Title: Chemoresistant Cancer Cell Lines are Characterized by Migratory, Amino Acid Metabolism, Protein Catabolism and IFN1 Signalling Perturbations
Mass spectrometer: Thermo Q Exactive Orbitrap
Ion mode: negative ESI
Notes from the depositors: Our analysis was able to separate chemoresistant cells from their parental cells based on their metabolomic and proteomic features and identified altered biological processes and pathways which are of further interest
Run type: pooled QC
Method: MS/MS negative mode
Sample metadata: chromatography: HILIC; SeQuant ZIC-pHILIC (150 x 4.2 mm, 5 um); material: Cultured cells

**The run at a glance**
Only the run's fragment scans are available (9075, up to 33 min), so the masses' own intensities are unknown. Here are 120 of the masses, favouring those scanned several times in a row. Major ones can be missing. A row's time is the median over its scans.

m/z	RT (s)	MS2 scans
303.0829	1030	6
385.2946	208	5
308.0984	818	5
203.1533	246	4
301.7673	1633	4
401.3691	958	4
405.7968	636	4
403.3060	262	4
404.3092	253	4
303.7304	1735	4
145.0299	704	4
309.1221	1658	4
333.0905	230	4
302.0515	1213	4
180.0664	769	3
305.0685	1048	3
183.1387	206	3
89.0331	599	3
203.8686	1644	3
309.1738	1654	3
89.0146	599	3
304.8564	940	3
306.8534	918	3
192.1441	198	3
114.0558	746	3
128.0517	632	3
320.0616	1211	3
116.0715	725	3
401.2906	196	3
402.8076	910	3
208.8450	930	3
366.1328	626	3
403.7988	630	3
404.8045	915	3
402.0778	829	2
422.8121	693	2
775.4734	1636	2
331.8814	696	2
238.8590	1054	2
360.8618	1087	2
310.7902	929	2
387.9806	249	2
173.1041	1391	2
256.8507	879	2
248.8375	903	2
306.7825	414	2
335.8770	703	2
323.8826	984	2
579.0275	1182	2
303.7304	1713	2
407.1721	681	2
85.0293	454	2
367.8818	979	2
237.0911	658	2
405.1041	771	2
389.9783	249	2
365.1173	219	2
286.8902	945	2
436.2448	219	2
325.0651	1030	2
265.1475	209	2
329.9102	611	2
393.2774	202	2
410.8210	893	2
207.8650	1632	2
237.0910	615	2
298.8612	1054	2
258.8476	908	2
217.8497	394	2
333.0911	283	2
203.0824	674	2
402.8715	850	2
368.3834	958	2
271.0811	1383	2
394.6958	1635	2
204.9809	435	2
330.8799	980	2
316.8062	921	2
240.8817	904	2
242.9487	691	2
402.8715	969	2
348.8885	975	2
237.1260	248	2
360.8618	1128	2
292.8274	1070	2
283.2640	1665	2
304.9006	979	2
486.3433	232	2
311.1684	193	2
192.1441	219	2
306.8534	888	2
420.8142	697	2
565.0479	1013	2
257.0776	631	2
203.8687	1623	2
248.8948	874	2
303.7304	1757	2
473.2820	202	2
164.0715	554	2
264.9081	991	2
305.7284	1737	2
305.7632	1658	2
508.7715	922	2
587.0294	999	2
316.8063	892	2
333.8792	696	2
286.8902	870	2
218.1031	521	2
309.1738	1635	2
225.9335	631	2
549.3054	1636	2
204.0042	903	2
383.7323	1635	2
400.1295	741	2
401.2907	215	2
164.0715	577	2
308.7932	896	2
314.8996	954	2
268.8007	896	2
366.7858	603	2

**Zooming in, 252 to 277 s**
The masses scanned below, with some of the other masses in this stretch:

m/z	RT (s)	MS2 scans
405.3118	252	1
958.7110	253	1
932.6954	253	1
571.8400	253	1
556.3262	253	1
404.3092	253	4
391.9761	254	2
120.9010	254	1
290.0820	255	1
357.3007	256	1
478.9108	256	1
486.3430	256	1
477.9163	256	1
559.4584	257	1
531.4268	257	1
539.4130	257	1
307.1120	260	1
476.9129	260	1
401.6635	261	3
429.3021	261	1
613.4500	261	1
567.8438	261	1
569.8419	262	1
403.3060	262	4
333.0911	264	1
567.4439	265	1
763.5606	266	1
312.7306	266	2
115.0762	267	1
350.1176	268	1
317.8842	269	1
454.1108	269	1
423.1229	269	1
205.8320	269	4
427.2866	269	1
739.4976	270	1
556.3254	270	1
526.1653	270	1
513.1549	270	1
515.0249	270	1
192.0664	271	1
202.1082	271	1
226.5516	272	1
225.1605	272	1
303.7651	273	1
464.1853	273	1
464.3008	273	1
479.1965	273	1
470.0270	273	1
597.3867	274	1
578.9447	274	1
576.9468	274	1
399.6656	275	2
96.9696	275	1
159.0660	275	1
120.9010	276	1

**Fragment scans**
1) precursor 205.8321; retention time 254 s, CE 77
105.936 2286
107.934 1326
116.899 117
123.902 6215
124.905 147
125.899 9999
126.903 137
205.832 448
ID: Likely inorganic or metal-containing ion.

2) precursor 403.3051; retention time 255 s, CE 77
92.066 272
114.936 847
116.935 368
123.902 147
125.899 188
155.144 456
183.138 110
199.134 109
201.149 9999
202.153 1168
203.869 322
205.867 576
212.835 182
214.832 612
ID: Ion formula C22H43O6-; adduct and structure open.
Fragment ions:
  155.144 C10H19O-
  201.149 C11H21O3-

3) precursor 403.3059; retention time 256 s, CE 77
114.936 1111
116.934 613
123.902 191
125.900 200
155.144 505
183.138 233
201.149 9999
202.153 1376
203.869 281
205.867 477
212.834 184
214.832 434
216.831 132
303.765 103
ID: Ion formula C22H43O6-; adduct and structure open.
Fragment ions:
  155.144 C10H19O-
  201.149 C11H21O3-

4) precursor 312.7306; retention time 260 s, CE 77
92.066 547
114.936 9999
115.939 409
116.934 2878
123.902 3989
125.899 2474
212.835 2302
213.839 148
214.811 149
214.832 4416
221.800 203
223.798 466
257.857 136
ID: Likely inorganic or metal-containing ion.

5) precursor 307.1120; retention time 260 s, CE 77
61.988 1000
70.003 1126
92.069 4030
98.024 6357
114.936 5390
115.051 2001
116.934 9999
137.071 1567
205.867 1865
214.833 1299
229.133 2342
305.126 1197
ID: Tentative composition C15H19N2O3S-. The call may need more than this one scan. Some main peaks are unassigned, so the spectrum may be mixed.

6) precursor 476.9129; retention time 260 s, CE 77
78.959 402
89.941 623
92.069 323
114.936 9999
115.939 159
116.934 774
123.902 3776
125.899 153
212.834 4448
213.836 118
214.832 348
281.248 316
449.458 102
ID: Likely inorganic or metal-containing ion.

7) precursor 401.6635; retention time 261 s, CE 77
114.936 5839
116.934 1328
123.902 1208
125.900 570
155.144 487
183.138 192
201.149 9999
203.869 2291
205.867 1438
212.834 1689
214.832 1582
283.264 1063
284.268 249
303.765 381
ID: Likely inorganic or metal-containing ion. A better scan would help confirm this.

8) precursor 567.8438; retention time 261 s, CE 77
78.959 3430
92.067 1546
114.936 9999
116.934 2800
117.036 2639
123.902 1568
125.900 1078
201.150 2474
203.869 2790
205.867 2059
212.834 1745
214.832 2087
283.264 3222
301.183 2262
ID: Likely inorganic or metal-containing ion. The spectrum may be mixed.

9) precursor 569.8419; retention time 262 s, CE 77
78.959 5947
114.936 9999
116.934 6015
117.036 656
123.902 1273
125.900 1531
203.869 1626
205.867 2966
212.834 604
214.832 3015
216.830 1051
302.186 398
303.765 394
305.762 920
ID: Likely inorganic or metal-containing ion.

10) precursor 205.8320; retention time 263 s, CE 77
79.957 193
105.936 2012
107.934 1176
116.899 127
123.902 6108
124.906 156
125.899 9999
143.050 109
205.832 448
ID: Likely inorganic or metal-containing ion.

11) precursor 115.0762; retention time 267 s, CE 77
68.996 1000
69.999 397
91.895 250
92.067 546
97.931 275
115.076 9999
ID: Tentative composition C6H11O2-. The spectrum may be mixed.

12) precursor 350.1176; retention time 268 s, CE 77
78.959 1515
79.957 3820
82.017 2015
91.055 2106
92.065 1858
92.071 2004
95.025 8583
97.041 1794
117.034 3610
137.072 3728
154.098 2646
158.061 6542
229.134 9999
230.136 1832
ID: Tentative composition C16H20N3O4S-.
Fragment ions:
  82.017 C3H2N2O-•
  91.055 C7H7-
  92.071 C3H10NO2-
  95.025 C4H3N2O-
  97.041 C4H5N2O-
  117.034 C8H5O-
  137.072 C7H9N2O-
  154.098 C7H12N3O- (C9H8O3S lost)
  158.061 C10H8NO- (C6H12N2O3S lost)
  229.134 C14H17N2O- (C2H3NO3S lost)

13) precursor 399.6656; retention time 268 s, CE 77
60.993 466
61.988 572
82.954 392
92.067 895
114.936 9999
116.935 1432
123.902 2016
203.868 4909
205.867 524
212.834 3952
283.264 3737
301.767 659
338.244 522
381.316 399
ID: Likely inorganic or metal-containing ion.

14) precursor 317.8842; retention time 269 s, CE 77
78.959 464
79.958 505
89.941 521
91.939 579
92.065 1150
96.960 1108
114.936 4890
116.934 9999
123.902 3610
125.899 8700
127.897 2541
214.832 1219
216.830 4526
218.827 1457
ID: Likely inorganic or metal-containing ion.

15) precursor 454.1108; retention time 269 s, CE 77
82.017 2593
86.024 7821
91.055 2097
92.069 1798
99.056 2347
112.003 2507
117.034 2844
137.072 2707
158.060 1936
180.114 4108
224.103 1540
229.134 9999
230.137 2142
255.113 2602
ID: Tentative composition C19H24N3O6S2-.
Fragment ions:
  82.017 C3H2N2O-•
  86.024 C3H4NO2-
  91.055 C7H7-
  99.056 C4H7N2O-
  112.003 C4H2NO3-
  117.034 C8H5O-
  137.072 C7H9N2O-
  158.060 C10H8NO-
  180.114 C9H14N3O-
  224.103 C10H14N3O3-
  229.134 C14H17N2O-
  255.113 C15H15N2O2- (C4H9NO4S2 lost)

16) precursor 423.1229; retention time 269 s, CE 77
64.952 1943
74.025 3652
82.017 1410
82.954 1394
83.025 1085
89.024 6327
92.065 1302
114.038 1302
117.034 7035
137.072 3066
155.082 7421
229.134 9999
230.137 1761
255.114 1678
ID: Candidate ion formulas, none certain: C19H23N2O7S-, score 0.60. If right, neutral C19H24N2O7S, [M-H]-. Assuming C19H23N2O7S-: peaks explained: 255.114 C15H15N2O2-, 229.134 C14H17N2O-, 155.082 C7H11N2O2-, 137.072 C7H9N2O-, 117.034 C8H5O-, 114.038 C5H8NS-, 89.024 C3H5O3-, 83.025 C3H3N2O-, 74.025 C2H4NO2-. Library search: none.

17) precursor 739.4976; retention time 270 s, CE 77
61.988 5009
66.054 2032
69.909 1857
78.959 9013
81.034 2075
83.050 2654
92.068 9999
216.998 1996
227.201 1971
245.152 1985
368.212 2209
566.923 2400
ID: No formula scored well. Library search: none.

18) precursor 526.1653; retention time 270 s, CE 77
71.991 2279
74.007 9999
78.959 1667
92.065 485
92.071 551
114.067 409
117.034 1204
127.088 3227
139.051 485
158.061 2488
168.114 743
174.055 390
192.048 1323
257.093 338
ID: Ion C26H28N3O7S-, likely [M-H]- of C26H29N3O7S; structure open.
Fragment ions:
  71.991 C2H2NS-
  74.007 C2H4NS-
  92.071 C3H10NO2-
  114.067 C4H8N3O-
  117.034 C8H5O-
  127.088 C6H11N2O-
  139.051 C6H7N2O2-
  158.061 C10H8NO-
  168.114 C8H14N3O-
  192.048 C10H10NOS-

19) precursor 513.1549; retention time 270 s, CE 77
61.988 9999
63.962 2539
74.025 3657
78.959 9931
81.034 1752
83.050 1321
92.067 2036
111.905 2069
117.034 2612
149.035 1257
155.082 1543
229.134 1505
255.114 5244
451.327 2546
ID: No formula scored well. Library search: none.

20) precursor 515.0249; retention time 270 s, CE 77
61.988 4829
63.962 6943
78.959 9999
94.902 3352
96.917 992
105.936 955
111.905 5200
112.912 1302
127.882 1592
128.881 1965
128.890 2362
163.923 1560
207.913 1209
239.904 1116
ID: Likely inorganic or metal-containing ion.

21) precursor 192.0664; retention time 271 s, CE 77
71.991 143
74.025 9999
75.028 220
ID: [M-H]- of C10H11NO3, probably Phenylacetylglycine, O=C(O)CNC(=O)Cc1ccccc1.
Structure candidates for C10H11NO3 [M-H]-, most likely first:
  Phenylacetylglycine, O=C(O)CNC(=O)Cc1ccccc1 (0.80)
  something else (0.20)
Fragment ions:
  74.025 C2H4NO2- glycinate

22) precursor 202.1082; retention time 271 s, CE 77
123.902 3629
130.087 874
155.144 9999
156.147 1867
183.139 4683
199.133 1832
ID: Tentative composition C9H16NO4-. The spectrum may be mixed.

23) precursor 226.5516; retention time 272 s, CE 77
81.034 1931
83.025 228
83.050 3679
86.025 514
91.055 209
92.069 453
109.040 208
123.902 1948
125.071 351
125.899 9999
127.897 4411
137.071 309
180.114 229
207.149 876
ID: Likely inorganic or metal-containing ion. The spectrum may be mixed.

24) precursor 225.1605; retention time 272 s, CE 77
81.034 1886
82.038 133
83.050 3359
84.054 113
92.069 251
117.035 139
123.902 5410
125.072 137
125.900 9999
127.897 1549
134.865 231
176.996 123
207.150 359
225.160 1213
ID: No formula scored well. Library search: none.

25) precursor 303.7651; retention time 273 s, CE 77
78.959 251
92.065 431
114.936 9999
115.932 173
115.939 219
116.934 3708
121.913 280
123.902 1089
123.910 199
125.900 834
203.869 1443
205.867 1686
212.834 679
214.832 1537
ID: Likely inorganic or metal-containing ion.

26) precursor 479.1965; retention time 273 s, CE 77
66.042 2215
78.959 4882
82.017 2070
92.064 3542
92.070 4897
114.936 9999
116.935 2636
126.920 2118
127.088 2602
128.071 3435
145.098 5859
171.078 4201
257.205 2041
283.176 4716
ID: Tentative composition C22H31N4O6S-.
Fragment ions:
  82.017 C3H2N2O-•
  92.064 C7H8-•
  127.088 C6H11N2O-
  128.071 C6H10NO2-
  145.098 C6H13N2O2-
  171.078 C7H11N2O3-
  283.176 C13H23N4O3- (C9H8O3S lost)

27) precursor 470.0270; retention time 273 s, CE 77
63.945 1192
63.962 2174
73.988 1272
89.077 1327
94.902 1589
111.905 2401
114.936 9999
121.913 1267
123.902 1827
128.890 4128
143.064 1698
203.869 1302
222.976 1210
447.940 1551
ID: Likely inorganic or metal-containing ion.

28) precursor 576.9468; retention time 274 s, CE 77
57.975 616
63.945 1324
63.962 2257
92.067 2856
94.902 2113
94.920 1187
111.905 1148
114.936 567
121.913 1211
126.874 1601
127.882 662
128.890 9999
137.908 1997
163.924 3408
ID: Likely inorganic or metal-containing ion.

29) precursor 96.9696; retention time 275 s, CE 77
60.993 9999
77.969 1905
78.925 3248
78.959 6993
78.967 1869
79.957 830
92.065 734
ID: Precursor loses H2O to 78.959, HCl to 60.993. No formula scored well. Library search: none.

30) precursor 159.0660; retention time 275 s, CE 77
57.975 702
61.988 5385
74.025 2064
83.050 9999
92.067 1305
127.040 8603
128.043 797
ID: Ion formula C7H11O4-; adduct and structure open.
Fragment ions:
  83.050 C5H7O- (C2H4O3 lost)
  127.040 C6H7O3- (CH4O lost)

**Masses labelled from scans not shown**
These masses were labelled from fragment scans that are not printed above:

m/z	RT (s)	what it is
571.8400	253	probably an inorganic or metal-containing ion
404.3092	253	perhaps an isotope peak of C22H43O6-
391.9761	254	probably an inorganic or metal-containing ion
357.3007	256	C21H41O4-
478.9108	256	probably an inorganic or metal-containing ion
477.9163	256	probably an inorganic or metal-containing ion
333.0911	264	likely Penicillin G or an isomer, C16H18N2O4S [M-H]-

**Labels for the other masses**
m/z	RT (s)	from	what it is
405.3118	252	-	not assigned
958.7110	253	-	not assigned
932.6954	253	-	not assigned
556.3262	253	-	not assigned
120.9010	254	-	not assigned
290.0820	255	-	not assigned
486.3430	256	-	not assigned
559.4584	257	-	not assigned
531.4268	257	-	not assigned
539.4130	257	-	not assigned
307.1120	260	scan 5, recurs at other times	tentatively C15H19N2O3S- (the spectrum may be mixed) (perhaps background, or a peak's tail)
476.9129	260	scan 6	probably an inorganic or metal-containing ion
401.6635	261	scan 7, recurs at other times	probably an inorganic or metal-containing ion (perhaps background, or a peak's tail)
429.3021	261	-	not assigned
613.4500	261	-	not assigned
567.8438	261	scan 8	probably an inorganic or metal-containing ion
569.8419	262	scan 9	probably an inorganic or metal-containing ion
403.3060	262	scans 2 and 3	C22H43O6-
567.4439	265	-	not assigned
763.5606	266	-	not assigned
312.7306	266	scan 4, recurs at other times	probably an inorganic or metal-containing ion (perhaps background, or a peak's tail)
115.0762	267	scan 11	tentatively C6H11O2- (the spectrum may be mixed)
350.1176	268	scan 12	tentatively C16H20N3O4S-
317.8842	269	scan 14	probably an inorganic or metal-containing ion
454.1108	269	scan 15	tentatively C19H24N3O6S2-
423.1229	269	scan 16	not assigned
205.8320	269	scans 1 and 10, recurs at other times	probably an inorganic or metal-containing ion (perhaps background, or a peak's tail)
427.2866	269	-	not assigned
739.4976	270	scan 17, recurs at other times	not assigned (perhaps background, or a peak's tail)
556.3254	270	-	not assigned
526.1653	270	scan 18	probably C26H29N3O7S [M-H]-
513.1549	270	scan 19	not assigned
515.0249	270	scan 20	probably an inorganic or metal-containing ion
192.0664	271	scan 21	likely Phenylacetylglycine, C10H11NO3 [M-H]-
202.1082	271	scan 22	tentatively C9H16NO4- (the spectrum may be mixed)
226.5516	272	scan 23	probably an inorganic or metal-containing ion
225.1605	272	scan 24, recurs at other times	not assigned (perhaps background, or a peak's tail)
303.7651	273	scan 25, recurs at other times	probably an inorganic or metal-containing ion (perhaps background, or a peak's tail)
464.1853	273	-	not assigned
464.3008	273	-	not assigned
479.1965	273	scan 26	tentatively C22H31N4O6S-
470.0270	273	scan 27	probably an inorganic or metal-containing ion
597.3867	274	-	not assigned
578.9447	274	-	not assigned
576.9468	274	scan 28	probably an inorganic or metal-containing ion
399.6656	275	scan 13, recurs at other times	probably an inorganic or metal-containing ion (perhaps background, or a peak's tail)
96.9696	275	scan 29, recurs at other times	not assigned (perhaps background, or a peak's tail)
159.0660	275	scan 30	C7H11O4-
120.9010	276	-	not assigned